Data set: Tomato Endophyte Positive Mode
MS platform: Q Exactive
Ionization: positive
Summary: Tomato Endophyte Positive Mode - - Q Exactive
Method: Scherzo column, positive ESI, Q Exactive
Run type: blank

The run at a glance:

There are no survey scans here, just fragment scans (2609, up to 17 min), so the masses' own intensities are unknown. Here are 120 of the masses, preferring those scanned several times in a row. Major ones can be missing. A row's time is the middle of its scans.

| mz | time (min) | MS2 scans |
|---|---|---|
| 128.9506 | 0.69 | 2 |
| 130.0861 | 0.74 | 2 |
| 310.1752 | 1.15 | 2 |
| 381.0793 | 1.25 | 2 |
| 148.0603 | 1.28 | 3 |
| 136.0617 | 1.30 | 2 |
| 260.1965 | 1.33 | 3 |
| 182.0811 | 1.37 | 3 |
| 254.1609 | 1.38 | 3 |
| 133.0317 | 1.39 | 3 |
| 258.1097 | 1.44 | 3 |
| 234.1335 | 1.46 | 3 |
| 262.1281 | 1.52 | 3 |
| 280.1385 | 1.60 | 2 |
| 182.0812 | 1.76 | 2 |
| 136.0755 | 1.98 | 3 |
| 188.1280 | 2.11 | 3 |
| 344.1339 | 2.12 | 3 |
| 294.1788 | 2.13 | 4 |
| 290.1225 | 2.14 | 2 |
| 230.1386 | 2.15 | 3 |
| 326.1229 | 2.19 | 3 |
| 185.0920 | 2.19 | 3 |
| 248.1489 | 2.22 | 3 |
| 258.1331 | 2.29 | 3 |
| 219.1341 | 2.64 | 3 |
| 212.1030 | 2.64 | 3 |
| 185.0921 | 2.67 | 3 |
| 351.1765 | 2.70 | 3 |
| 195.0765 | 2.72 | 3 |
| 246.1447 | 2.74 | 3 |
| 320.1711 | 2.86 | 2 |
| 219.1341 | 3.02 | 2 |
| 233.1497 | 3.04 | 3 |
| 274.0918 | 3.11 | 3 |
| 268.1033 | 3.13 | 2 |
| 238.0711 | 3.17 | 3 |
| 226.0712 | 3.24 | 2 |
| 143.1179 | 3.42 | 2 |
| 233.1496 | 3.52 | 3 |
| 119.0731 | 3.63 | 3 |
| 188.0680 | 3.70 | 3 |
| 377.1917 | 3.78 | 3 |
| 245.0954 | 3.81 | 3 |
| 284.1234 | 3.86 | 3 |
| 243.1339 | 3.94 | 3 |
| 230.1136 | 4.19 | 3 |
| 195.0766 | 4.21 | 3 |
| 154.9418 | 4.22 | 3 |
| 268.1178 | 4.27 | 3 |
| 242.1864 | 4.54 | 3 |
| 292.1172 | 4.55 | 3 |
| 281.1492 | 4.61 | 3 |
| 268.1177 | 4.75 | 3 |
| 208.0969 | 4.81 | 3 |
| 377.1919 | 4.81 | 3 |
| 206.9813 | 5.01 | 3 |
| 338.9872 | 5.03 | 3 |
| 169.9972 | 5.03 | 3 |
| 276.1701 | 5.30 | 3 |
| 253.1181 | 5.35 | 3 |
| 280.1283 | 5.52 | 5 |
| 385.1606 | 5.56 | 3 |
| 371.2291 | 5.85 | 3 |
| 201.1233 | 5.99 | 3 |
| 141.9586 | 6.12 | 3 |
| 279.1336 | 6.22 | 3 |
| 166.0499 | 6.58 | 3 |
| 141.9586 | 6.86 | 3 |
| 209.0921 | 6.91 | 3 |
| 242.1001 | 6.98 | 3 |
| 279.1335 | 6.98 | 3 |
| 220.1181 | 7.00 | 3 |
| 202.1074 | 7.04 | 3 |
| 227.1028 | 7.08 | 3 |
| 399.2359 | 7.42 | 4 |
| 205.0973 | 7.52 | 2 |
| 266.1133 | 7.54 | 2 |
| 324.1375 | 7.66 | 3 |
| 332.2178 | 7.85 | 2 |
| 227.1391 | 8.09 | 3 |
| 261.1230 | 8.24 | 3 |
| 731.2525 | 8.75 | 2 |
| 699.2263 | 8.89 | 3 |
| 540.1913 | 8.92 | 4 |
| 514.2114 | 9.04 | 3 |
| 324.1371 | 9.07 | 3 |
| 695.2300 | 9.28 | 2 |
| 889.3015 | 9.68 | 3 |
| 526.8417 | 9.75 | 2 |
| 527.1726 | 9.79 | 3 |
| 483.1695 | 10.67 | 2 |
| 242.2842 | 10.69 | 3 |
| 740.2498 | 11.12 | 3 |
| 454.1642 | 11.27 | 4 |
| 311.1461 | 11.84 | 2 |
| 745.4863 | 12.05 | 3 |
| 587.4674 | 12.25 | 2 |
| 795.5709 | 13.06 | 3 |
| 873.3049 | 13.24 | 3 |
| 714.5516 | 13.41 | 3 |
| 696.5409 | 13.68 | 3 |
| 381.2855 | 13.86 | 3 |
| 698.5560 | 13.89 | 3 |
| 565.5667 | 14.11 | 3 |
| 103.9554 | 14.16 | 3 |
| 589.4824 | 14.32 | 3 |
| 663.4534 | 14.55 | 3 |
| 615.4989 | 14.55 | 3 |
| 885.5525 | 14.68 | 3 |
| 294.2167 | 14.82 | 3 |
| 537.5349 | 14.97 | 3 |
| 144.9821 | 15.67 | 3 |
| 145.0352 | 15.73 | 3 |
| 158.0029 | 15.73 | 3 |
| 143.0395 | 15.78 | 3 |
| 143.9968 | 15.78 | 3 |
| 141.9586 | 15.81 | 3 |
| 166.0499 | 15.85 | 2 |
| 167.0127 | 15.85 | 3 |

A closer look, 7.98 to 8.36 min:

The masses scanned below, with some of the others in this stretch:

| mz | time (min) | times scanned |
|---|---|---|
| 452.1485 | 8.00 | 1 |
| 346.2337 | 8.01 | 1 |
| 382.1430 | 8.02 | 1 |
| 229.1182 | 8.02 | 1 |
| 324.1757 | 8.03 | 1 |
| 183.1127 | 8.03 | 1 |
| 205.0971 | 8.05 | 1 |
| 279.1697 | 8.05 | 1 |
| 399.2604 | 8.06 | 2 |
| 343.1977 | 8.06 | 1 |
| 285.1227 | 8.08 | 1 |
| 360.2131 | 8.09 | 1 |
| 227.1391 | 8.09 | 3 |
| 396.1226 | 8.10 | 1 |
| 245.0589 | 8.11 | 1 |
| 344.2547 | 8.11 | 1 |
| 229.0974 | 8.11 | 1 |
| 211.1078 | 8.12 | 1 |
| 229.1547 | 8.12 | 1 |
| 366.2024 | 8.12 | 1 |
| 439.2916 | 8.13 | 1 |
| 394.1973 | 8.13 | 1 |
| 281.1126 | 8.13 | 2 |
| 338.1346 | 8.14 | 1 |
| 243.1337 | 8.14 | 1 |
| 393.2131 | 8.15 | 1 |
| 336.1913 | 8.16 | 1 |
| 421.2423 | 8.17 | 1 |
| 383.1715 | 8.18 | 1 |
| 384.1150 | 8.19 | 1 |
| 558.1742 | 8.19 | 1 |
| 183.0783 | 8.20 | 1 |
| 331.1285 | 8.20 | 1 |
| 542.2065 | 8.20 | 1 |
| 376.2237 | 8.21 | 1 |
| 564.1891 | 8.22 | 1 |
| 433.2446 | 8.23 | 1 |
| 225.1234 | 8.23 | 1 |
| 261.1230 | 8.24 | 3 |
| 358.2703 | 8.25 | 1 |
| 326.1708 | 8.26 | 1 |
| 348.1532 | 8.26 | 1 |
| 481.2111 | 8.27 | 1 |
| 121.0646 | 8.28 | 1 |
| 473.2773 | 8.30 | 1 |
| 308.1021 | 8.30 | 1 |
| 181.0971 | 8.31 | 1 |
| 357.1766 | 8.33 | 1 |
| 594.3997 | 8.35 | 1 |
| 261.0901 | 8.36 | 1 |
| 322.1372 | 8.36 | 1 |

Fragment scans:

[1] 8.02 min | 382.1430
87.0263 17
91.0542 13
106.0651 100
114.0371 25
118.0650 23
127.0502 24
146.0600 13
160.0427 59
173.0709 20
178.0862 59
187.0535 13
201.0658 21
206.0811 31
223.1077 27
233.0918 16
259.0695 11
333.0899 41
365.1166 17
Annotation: Likely formula C17H23N3O5S ([M+H]+, ion C17H24N3O5S+).
Possible structures for C17H23N3O5S [M+H]+ (probability): COC(=O)C(NC(=O)C(N)c1ccccc1)C1NC(C(=O)O)C(C)(C)S1 (in silico), p=14% | other, p=86%
Annotated peaks: 87.0263 C4H7S+ | 91.0542 C7H7+ | 106.0651 C7H8N+ | 114.0371 C5H8NS+ | 118.0650 C8H8N+ | 127.0502 C5H7N2O2+ | 146.0600 C9H8NO+ | 160.0427 C6H10NO2S+ | 173.0709 C10H9N2O+ | 178.0862 C10H12NO2+ | 201.0658 C11H9N2O2+ | 206.0811 C11H12NO3+ | 223.1077 C11H15N2O3+ | 233.0918 C12H13N2O3+ | 333.0899 C16H17N2O4S+ | 365.1166 C17H21N2O5S+ (NH3 lost)

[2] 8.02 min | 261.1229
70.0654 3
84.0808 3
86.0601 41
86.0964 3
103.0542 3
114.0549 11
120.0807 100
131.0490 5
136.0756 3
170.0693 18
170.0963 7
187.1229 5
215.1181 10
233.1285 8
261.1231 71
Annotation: Tentative: cyclo(-L-Phe-D-6-Hyp) (C14H16N2O3, [M+H]+), C1CCC2(O)C(=O)NC(Cc3ccccc3)C(=O)N12, or a close isomer. Alternative with the same formula: cyclo(Phe-4-Hyp) (O=C1NC(Cc2ccccc2)C(=O)N2CC(O)CC12).
Annotated peaks: 70.0654 C4H8N+ | 86.0601 C4H8NO+ | 103.0542 C8H7+ | 114.0549 C5H8NO2+ | 120.0807 C8H10N+ | 131.0490 C9H7O+ | 170.0963 C12H12N+ (C2H5NO3 lost) | 187.1229 C12H15N2+ (C2H2O3 lost) | 215.1181 C13H15N2O+ (CH2O2 lost) | 261.1231 C14H17N2O3+ precursor

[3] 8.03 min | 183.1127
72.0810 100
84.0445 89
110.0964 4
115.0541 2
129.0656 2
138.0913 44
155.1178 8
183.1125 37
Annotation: The ion is C9H15N2O2+. Possibly formed in the source.
Annotated peaks: 72.0810 C4H10N+ | 84.0445 C4H6NO+ (C5H9NO lost) | 110.0964 C7H12N+ (C2H3NO2 lost) | 138.0913 C8H12NO+ (CH3NO lost) | 155.1178 C8H15N2O+ (CO lost) | 183.1125 C9H15N2O2+ precursor

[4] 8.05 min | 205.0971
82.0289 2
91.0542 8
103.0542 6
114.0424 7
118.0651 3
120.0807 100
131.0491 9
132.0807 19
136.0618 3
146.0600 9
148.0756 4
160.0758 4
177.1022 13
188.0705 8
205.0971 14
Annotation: The ion is C11H13N2O2+. Likely class: Carboxylic acids and derivatives.
Annotated peaks: 91.0542 C7H7+ | 103.0542 C8H7+ | 120.0807 C8H10N+ (C3H3NO2 lost) | 131.0491 C9H7O+ (C2H6N2O lost) | 132.0807 C9H10N+ (C2H3NO2 lost) | 146.0600 C9H8NO+ (C2H5NO lost) | 148.0756 C9H10NO+ (C2H3NO lost) | 160.0758 C10H10NO+ (CH3NO lost) | 177.1022 C10H13N2O+ (CO lost) | 188.0705 C11H10NO2+ (NH3 lost) | 205.0971 C11H13N2O2+ precursor

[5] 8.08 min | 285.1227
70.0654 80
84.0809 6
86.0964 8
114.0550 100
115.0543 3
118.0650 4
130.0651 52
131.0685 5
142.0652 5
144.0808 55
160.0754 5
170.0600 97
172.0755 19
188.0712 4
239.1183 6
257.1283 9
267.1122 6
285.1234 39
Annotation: The ion is C16H17N2O3+.
Annotated peaks: 70.0654 C4H8N+ | 84.0809 C5H10N+ | 114.0550 C5H8NO2+ | 130.0651 C9H8N+ | 142.0652 C10H8N+ | 144.0808 C10H10N+ | 160.0754 C10H10NO+ | 170.0600 C11H8NO+ | 172.0755 C11H10NO+ | 239.1183 C15H15N2O+ (CH2O2 lost) | 257.1283 C15H17N2O2+ (CO lost) | 267.1122 C16H15N2O2+ (H2O lost) | 285.1234 C16H17N2O3+ precursor

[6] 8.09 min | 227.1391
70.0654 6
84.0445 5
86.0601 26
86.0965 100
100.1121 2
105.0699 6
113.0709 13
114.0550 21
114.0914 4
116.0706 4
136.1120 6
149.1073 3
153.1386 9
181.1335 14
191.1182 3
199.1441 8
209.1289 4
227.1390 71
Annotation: Likely formula C11H18N2O3 ([M+H]+, ion C11H19N2O3+). Likely class: Carboxylic acids and derivatives.
Possible structures for C11H18N2O3 [M+H]+ (probability): CC(C)CC1NC(=O)C2C(O)CCN2C1=O, p=27% | cyclo(L-Leu-L-4-Hyp), CC(C)CC1NC(=O)C2CC(O)CN2C1=O, p=12% | cyclo(2-Hydroxy-Pro-Leu), CC(C)CC1NC(=O)C2(O)CCCN2C1=O, p=9% | CCC(C)C1NC(=O)C2C(O)CCN2C1=O, p=6% | CC(C)CC1N=C(O)C2CCC(O)N2C1=O, p=6% | other, p=40%
Annotated peaks: 70.0654 C4H8N+ | 84.0445 C4H6NO+ | 86.0601 C4H8NO+ | 86.0965 C5H12N+ | 105.0699 C8H9+ | 113.0709 C5H9N2O+ | 114.0550 C5H8NO2+ | 114.0914 C6H12NO+ | 136.1120 C9H14N+ (C2H5NO3 lost) | 153.1386 C9H17N2+ (C2H2O3 lost) | 181.1335 C10H17N2O+ (CH2O2 lost) | 199.1441 C10H19N2O2+ (CO lost) | 227.1390 C11H19N2O3+ precursor

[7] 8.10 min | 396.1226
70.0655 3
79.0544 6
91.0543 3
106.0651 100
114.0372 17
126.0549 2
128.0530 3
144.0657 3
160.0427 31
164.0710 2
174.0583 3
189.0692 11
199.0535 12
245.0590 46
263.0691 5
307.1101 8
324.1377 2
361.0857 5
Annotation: Likely formula C17H21N3O6S ([M+H]+, ion C17H22N3O6S+).
Possible structures for C17H21N3O6S [M+H]+ (probability): CC1(C)SC(C(NC(=O)C(N)c2ccccc2)C(=O)O)N(C=O)C1C(=O)O, p=18% | CC1(C)SC(C(NC(=O)C(NC=O)c2ccccc2)C(=O)O)NC1C(=O)O (in silico), p=6% | other, p=76%
Annotated peaks: 79.0544 C6H7+ | 106.0651 C7H8N+ | 114.0372 C5H8NS+ | 160.0427 C6H10NO2S+ | 245.0590 C9H13N2O4S+ | 263.0691 C9H15N2O5S+ | 307.1101 C15H19N2O3S+ (C2H3NO3 lost) | 361.0857 C17H17N2O5S+ (H2O + NH3 lost)

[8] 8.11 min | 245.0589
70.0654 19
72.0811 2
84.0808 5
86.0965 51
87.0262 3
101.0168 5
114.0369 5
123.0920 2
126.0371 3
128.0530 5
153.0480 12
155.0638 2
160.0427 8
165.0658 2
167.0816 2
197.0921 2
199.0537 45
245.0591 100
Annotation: The ion is C9H13N2O4S+. Likely class: Carboxylic acids and derivatives.
Annotated peaks: 70.0654 C4H8N+ | 72.0811 C4H10N+ | 84.0808 C5H10N+ | 87.0262 C4H7S+ | 101.0168 C3H5N2S+ | 114.0369 C5H8NS+ | 123.0920 C7H11N2+ | 126.0371 C6H8NS+ | 128.0530 C6H10NS+ | 153.0480 C7H9N2S+ (C2H4O4 lost) | 160.0427 C6H10NO2S+ (C3H3NO2 lost) | 165.0658 C8H9N2O2+ (CH4O2S lost) | 167.0816 C8H11N2O2+ (CH2O2S lost) | 197.0921 C9H13N2O3+ (OS lost) | 199.0537 C8H11N2O2S+ (CH2O2 lost) | 245.0591 C9H13N2O4S+ precursor

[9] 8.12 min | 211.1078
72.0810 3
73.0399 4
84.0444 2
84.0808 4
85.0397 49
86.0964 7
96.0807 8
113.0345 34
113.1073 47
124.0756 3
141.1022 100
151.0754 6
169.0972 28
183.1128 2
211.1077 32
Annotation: The ion is C10H15N2O3+.
Annotated peaks: 84.0808 C5H10N+ | 85.0397 C3H5N2O+ | 86.0964 C5H12N+ | 96.0807 C6H10N+ | 113.0345 C4H5N2O2+ (C6H10O lost) | 113.1073 C6H13N2+ (C4H2O3 lost) | 141.1022 C7H13N2O+ (C3H2O2 lost) | 151.0754 C9H11O2+ (CH4N2O lost) | 169.0972 C8H13N2O2+ (C2H2O lost) | 211.1077 C10H15N2O3+ precursor

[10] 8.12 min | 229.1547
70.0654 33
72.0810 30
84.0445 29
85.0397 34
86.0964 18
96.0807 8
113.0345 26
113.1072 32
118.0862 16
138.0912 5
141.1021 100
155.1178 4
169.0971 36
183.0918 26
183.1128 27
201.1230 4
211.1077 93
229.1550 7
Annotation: The ion is C11H21N2O3+.
Annotated peaks: 70.0654 C4H8N+ | 72.0810 C4H10N+ | 84.0445 C4H6NO+ | 85.0397 C3H5N2O+ | 86.0964 C5H12N+ | 96.0807 C6H10N+ | 113.0345 C4H5N2O2+ | 113.1072 C6H13N2+ | 118.0862 C5H12NO2+ | 138.0912 C8H12NO+ (C3H9NO2 lost) | 141.1021 C7H13N2O+ (C4H8O2 lost) | 169.0971 C8H13N2O2+ (C3H8O lost) | 183.1128 C9H15N2O2+ (C2H6O lost) | 229.1550 C11H21N2O3+ precursor

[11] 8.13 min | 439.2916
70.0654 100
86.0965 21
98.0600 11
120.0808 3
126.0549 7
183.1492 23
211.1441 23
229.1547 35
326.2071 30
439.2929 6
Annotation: Likely formula C22H38N4O5 ([M+H]+, ion C22H39N4O5+). Likely class: Polypeptides.
Possible structures for C22H38N4O5 [M+H]+ (probability): CC(C)CC(N)C(=O)N1CCCC1C(=O)N1CCCC1C(=O)NC(CC(C)C)C(=O)O, p=4% | CCC(C)C(NC(=O)C1CCCN1C(=O)C1CCCN1C(=O)C(N)CC(C)C)C(=O)O (in silico), p=4% | CCC(C)C(N)C(=O)N1CCCC1C(=O)N1CCCC1C(=O)NC(C(=O)O)C(C)CC (in silico), p=3% | CCC(C)C(N)C(=O)N1CCCC1C(=O)N1CCCC1C(=O)NC(CC(C)C)C(=O)O (in silico), p=3% | other, p=86%
Annotated peaks: 70.0654 C4H8N+ | 86.0965 C5H12N+ | 98.0600 C5H8NO+ | 126.0549 C6H8NO2+ | 183.1492 C10H19N2O+ | 211.1441 C11H19N2O2+ | 229.1547 C11H21N2O3+ | 326.2071 C16H28N3O4+ | 439.2929 C22H39N4O5+ precursor

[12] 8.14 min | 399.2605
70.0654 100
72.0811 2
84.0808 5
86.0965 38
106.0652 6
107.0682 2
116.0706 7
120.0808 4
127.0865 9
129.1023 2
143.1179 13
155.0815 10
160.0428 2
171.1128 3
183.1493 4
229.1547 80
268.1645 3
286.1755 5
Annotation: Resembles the [M+H]+ spectrum of diprotin A (CCC(C)C(N)C(=O)N1CCCC1C(=O)NC(C(=O)O)C(C)CC, m/z 342.2387); the precursor differs by +C2H3NO. Ion C19H35N4O5+, neutral C19H34N4O5. Treat the relationship as a lead only.
Annotated peaks: 70.0654 C4H8N+ | 86.0965 C5H12N+ | 116.0706 C5H10NO2+ | 127.0865 C6H11N2O+ | 143.1179 C7H15N2O+ | 155.0815 C7H11N2O2+ | 183.1493 C10H19N2O+ | 229.1547 C11H21N2O3+ | 286.1755 C13H24N3O4+

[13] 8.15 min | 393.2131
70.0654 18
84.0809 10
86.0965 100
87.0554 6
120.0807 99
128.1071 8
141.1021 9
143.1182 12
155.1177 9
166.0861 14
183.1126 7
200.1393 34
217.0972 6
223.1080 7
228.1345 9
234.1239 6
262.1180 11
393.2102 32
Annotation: Likely formula C19H28N4O5 ([M+H]+, ion C19H29N4O5+).
Annotated peaks: 70.0654 C4H8N+ | 84.0809 C5H10N+ | 86.0965 C5H12N+ | 87.0554 C3H7N2O+ | 120.0807 C8H10N+ | 128.1071 C7H14NO+ | 141.1021 C7H13N2O+ | 143.1182 C7H15N2O+ | 155.1177 C8H15N2O+ | 166.0861 C9H12NO2+ | 183.1126 C9H15N2O2+ | 200.1393 C9H18N3O2+ | 217.0972 C12H13N2O2+ | 223.1080 C11H15N2O3+ | 228.1345 C10H18N3O3+ | 234.1239 C12H16N3O2+ | 262.1180 C13H16N3O3+ | 393.2102 C19H29N4O5+ precursor

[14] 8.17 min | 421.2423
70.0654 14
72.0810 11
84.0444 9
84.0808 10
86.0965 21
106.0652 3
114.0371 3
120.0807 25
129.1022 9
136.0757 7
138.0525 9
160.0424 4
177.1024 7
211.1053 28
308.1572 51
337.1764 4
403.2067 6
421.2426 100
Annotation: Likely formula C19H34N4O5 ([M+Na]+, ion C19H34N4NaO5+). This ion alone may not settle the call.
Annotated peaks: 70.0654 C4H8N+ | 72.0810 C4H10N+ | 84.0444 C4H6NO+ | 84.0808 C5H10N+ | 86.0965 C5H12N+ | 106.0652 C7H8N+ | 120.0807 C8H10N+ | 129.1022 C6H13N2O+ | 136.0757 C8H10NO+ | 138.0525 C5H9NNaO2+ | 177.1024 C10H13N2O+ | 211.1053 C8H16N2NaO3+ | 308.1572 C13H23N3NaO4+ | 337.1764 C17H25N2O5+ | 421.2426 C19H34N4NaO5+ precursor

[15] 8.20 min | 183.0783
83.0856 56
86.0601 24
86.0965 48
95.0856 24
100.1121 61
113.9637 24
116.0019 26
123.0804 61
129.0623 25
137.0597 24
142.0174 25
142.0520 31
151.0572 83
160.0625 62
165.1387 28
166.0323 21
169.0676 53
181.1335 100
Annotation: By mass alone: 95.0856 C7H11+, 86.0965 C5H12N+, 86.0601 C4H8NO+, 83.0856 C6H11+. Possible markers: 86.0965 (leucine or isoleucine immonium). Formula: undetermined. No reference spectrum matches.

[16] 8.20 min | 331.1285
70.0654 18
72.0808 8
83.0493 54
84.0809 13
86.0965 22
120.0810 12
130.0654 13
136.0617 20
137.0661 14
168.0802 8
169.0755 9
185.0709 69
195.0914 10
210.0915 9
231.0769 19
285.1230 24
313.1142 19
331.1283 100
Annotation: Likely formula C17H18N2O5 ([M+H]+, ion C17H19N2O5+).
Annotated peaks: 70.0654 C4H8N+ | 72.0808 C4H10N+ | 83.0493 C5H7O+ | 84.0809 C5H10N+ | 86.0965 C5H12N+ | 120.0810 C8H10N+ | 130.0654 C9H8N+ | 168.0802 C12H10N+ | 169.0755 C11H9N2+ | 185.0709 C11H9N2O+ | 195.0914 C13H11N2+ | 210.0915 C14H12NO+ | 231.0769 C12H11N2O3+ | 285.1230 C16H17N2O3+ (CH2O2 lost) | 331.1283 C17H19N2O5+ precursor

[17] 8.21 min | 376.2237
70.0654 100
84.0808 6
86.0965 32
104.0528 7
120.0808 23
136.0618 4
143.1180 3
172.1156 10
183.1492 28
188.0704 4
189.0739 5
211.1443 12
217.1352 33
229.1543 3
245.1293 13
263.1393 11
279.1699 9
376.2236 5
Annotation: Likely formula C20H29N3O4 ([M+H]+, ion C20H30N3O4+).
Annotated peaks: 70.0654 C4H8N+ | 84.0808 C5H10N+ | 86.0965 C5H12N+ | 120.0808 C8H10N+ | 183.1492 C10H19N2O+ | 188.0704 C11H10NO2+ | 211.1443 C11H19N2O2+ | 245.1293 C14H17N2O2+ | 263.1393 C14H19N2O3+ | 279.1699 C15H23N2O3+ (C5H7NO lost) | 376.2236 C20H30N3O4+ precursor

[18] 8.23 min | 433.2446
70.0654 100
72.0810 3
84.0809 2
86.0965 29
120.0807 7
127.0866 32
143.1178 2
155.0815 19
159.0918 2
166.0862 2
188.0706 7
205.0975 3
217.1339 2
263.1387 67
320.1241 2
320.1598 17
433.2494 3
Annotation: Likely formula C22H32N4O5 ([M+H]+, ion C22H33N4O5+).
Annotated peaks: 70.0654 C4H8N+ | 86.0965 C5H12N+ | 120.0807 C8H10N+ | 127.0866 C6H11N2O+ | 155.0815 C7H11N2O2+ | 188.0706 C11H10NO2+ | 263.1387 C14H19N2O3+ | 320.1598 C16H22N3O4+ | 433.2494 C22H33N4O5+ precursor

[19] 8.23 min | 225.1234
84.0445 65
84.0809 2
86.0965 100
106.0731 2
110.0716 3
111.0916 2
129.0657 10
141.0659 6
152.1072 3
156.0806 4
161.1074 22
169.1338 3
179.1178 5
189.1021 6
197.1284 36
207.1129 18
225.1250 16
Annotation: The ion is C11H17N2O3+.
Possible structures (probability): Pyroglutamylleucine, CC(C)CC(NC(=O)C1CCC(=O)N1)C(=O)O as [M+H-H2O]+, p=14% | CC(C)CC1NC(=O)C(CCC(=O)O)NC1=O as [M+H-H2O]+, p=13% | CC(C)CC1NC(=O)C2CC(=O)CN2C1=O as [M+H]+ (in silico), p=3% | other, p=70%
Annotated peaks: 84.0445 C4H6NO+ | 86.0965 C5H12N+ | 129.0657 C5H9N2O2+ (C6H8O lost) | 141.0659 C6H9N2O2+ (C5H8O lost) | 161.1074 C10H13N2+ (CH2O2 + H2O lost) | 179.1178 C10H15N2O+ (CH2O2 lost) | 189.1021 C11H13N2O+ (2 H2O lost) | 197.1284 C10H17N2O2+ (CO lost) | 207.1129 C11H15N2O2+ (H2O lost) | 225.1250 C11H17N2O3+ precursor

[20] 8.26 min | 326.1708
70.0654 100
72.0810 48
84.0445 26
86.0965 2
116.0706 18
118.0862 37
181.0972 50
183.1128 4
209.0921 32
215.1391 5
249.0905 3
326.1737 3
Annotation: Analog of PyroGlu-Pro-Lys (NCCCCC(NC(=O)C1CCCN1C(=O)C1CCC(=O)N1)C(=O)O); mass difference -29.0265, -CH3N. That gives C15H23N3O5 ([M+H]+). The formula is firmer than the structure.
Annotated peaks: 70.0654 C4H8N+ | 72.0810 C4H10N+ | 84.0445 C4H6NO+ | 118.0862 C5H12NO2+ | 181.0972 C9H13N2O2+ | 209.0921 C10H13N2O3+ | 215.1391 C10H19N2O3+ | 326.1737 C15H24N3O5+ precursor

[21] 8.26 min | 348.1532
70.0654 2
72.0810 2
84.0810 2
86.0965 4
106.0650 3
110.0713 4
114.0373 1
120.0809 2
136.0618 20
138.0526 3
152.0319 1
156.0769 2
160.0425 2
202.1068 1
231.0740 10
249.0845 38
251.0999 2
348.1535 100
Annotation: Appears at about the same time as scan 20, and the two masses fit one molecule, C15H23N3O5, as [M+H]+ there and [M+Na]+ here. So this ion is probably C15H23N3NaO5+.
Annotated peaks: 70.0654 C4H8N+ | 72.0810 C4H10N+ | 84.0810 C5H10N+ | 86.0965 C5H12N+ | 106.0650 C7H8N+ | 110.0713 C5H8N3+ | 120.0809 C8H10N+ | 138.0526 C5H9NNaO2+ | 156.0769 C6H10N3O2+ | 231.0740 C10H12N2NaO3+ | 249.0845 C10H14N2NaO4+ (C5H9NO lost) | 251.0999 C10H16N2NaO4+ (C5H7NO lost) | 348.1535 C15H23N3NaO5+ precursor

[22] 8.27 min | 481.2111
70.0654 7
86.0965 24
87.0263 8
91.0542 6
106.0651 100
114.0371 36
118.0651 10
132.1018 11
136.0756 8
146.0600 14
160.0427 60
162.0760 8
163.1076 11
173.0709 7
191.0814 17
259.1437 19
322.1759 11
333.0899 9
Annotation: Likely formula C22H32N4O6S ([M+H]+, ion C22H33N4O6S+).
Possible structures (probability): CC(C)CC(NC(=O)C(NC(=O)C(N)c1ccccc1)C1NC(C(=O)O)C(C)(C)S1)C(=O)O as [M+H]+ (in silico), p=14% | Pivampicillin, CC(C)(C)C(=O)OCOC(=O)C1N2C(=O)C(NC(=O)C(N)c3ccccc3)C2SC1(C)C as [M+NH4]+, p=5% | other, p=81%
Annotated peaks: 70.0654 C4H8N+ | 86.0965 C5H12N+ | 87.0263 C4H7S+ | 91.0542 C7H7+ | 106.0651 C7H8N+ | 114.0371 C5H8NS+ | 118.0651 C8H8N+ | 132.1018 C6H14NO2+ | 136.0756 C8H10NO+ | 146.0600 C9H8NO+ | 160.0427 C6H10NO2S+ | 162.0760 C6H12NO4+ | 163.1076 C6H15N2O3+ | 173.0709 C10H9N2O+ | 191.0814 C10H11N2O2+ | 259.1437 C15H19N2O2+ | 322.1759 C16H24N3O4+ | 333.0899 C16H17N2O4S+

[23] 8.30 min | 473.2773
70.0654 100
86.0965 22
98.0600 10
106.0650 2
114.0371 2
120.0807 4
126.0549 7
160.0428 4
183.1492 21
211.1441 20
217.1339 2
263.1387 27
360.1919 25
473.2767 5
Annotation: Likely formula C25H36N4O5 ([M+H]+, ion C25H37N4O5+).
Possible structures for C25H36N4O5 [M+H]+ (probability): CCC(C)C(N)C(=O)N1CCCC1C(=O)N1CCCC1C(=O)NC(Cc1ccccc1)C(=O)O (in silico), p=12% | CC(C)CC(N)C(=O)N1CCCC1C(=O)N1CCCC1C(=O)NC(Cc1ccccc1)C(=O)O (in silico), p=6% | other, p=82%
Annotated peaks: 70.0654 C4H8N+ | 86.0965 C5H12N+ | 98.0600 C5H8NO+ | 120.0807 C8H10N+ | 126.0549 C6H8NO2+ | 183.1492 C10H19N2O+ | 211.1441 C11H19N2O2+ | 263.1387 C14H19N2O3+ | 360.1919 C19H26N3O4+ | 473.2767 C25H37N4O5+ precursor

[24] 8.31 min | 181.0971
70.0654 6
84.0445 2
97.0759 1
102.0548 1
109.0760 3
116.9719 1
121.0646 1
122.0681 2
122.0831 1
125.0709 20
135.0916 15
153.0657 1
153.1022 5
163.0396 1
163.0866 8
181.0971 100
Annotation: The ion is C9H13N2O2+.
Annotated peaks: 70.0654 C4H8N+ | 84.0445 C4H6NO+ (C5H7NO lost) | 109.0760 C6H9N2+ (C3H4O2 lost) | 121.0646 C8H9O+ (CH4N2O lost) | 125.0709 C6H9N2O+ (C3H4O lost) | 135.0916 C8H11N2+ (CH2O2 lost) | 153.1022 C8H13N2O+ (CO lost) | 163.0866 C9H11N2O+ (H2O lost) | 181.0971 C9H13N2O2+ precursor

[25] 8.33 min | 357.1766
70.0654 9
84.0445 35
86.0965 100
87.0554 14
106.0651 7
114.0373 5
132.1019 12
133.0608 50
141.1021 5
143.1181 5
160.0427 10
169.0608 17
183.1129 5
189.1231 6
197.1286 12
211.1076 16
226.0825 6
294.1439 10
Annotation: Likely formula C15H24N4O6 ([M+H]+, ion C15H25N4O6+).
Annotated peaks: 70.0654 C4H8N+ | 84.0445 C4H6NO+ | 86.0965 C5H12N+ | 87.0554 C3H7N2O+ | 106.0651 C7H8N+ | 132.1019 C6H14NO2+ | 133.0608 C4H9N2O3+ | 141.1021 C7H13N2O+ | 143.1181 C7H15N2O+ | 169.0608 C7H9N2O3+ | 183.1129 C9H15N2O2+ | 189.1231 C8H17N2O3+ | 197.1286 C10H17N2O2+ | 211.1076 C10H15N2O3+ | 226.0825 C9H12N3O4+ | 294.1439 C14H20N3O4+ (CH5NO2 lost)

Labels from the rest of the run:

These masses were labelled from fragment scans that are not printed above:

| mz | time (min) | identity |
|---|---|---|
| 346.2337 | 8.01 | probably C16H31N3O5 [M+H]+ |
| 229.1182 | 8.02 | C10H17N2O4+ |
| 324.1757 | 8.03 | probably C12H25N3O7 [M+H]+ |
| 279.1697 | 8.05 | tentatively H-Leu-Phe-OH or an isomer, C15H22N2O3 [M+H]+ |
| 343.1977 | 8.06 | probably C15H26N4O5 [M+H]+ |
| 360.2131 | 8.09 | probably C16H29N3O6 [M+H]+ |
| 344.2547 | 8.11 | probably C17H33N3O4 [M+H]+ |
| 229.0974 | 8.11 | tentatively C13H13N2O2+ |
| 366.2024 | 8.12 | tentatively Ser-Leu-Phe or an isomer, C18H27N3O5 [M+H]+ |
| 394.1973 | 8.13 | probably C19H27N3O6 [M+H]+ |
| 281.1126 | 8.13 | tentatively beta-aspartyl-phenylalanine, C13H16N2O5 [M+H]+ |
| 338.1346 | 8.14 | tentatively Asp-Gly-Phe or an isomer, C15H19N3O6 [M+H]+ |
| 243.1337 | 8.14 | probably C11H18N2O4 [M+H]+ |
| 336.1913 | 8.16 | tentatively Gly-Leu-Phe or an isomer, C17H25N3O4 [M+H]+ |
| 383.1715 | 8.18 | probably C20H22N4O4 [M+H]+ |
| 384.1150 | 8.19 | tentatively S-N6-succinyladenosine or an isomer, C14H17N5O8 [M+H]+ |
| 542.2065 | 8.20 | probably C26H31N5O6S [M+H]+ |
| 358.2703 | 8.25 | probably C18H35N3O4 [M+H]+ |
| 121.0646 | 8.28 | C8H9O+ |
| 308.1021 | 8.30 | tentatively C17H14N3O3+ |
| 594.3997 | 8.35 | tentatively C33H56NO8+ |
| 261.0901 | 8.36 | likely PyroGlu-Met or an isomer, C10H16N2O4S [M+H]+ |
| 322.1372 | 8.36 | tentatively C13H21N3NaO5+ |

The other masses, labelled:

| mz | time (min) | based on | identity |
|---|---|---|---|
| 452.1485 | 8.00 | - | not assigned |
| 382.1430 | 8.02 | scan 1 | probably C17H23N3O5S [M+H]+ |
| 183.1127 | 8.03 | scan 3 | C9H15N2O2+ |
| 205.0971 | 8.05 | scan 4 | C11H13N2O2+ |
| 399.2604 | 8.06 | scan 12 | probably C19H34N4O5 [M+H]+ |
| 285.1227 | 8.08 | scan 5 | C16H17N2O3+ |
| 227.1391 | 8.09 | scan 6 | probably C11H18N2O3 [M+H]+ |
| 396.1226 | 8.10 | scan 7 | probably C17H21N3O6S [M+H]+ |
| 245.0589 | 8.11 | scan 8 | C9H13N2O4S+ |
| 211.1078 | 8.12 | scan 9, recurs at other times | C10H15N2O3+ (perhaps background, or a peak's tail) |
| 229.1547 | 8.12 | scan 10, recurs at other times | C11H21N2O3+ (perhaps background, or a peak's tail) |
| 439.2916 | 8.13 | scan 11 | probably C22H38N4O5 [M+H]+ |
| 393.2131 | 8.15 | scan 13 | probably C19H28N4O5 [M+H]+ |
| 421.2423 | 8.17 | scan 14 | probably C19H34N4O5 [M+Na]+ |
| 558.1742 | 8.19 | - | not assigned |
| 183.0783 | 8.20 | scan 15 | not assigned |
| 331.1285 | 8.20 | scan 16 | probably C17H18N2O5 [M+H]+ |
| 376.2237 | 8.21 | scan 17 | probably C20H29N3O4 [M+H]+ |
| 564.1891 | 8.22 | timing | probably [M+Na]+ of the molecule that gives 542.2065 (C26H31N5O6S) |
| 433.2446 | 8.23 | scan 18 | probably C22H32N4O5 [M+H]+ |
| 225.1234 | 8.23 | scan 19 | C11H17N2O3+ |
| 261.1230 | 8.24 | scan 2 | tentatively cyclo(-L-Phe-D-6-Hyp) or an isomer, C14H16N2O3 [M+H]+ |
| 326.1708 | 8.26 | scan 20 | probably C15H23N3O5 [M+H]+ |
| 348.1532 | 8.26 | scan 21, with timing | probably [M+Na]+ of the molecule that gives 326.1708 (C15H23N3O5) |
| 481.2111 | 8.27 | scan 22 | probably C22H32N4O6S [M+H]+ |
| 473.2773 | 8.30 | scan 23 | probably C25H36N4O5 [M+H]+ |
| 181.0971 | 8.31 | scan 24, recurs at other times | C9H13N2O2+ (perhaps background, or a peak's tail) |
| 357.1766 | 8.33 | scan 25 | probably C15H24N4O6 [M+H]+ |

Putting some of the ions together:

- At 8.20 min, 2 masses probably come from one molecule, C26H31N5O6S: 542.2065 [M+H]+ and 564.1891 [M+Na]+.
- At 8.26 min, 2 masses probably come from one molecule, C15H23N3O5: 326.1708 [M+H]+ and 348.1532 [M+Na]+.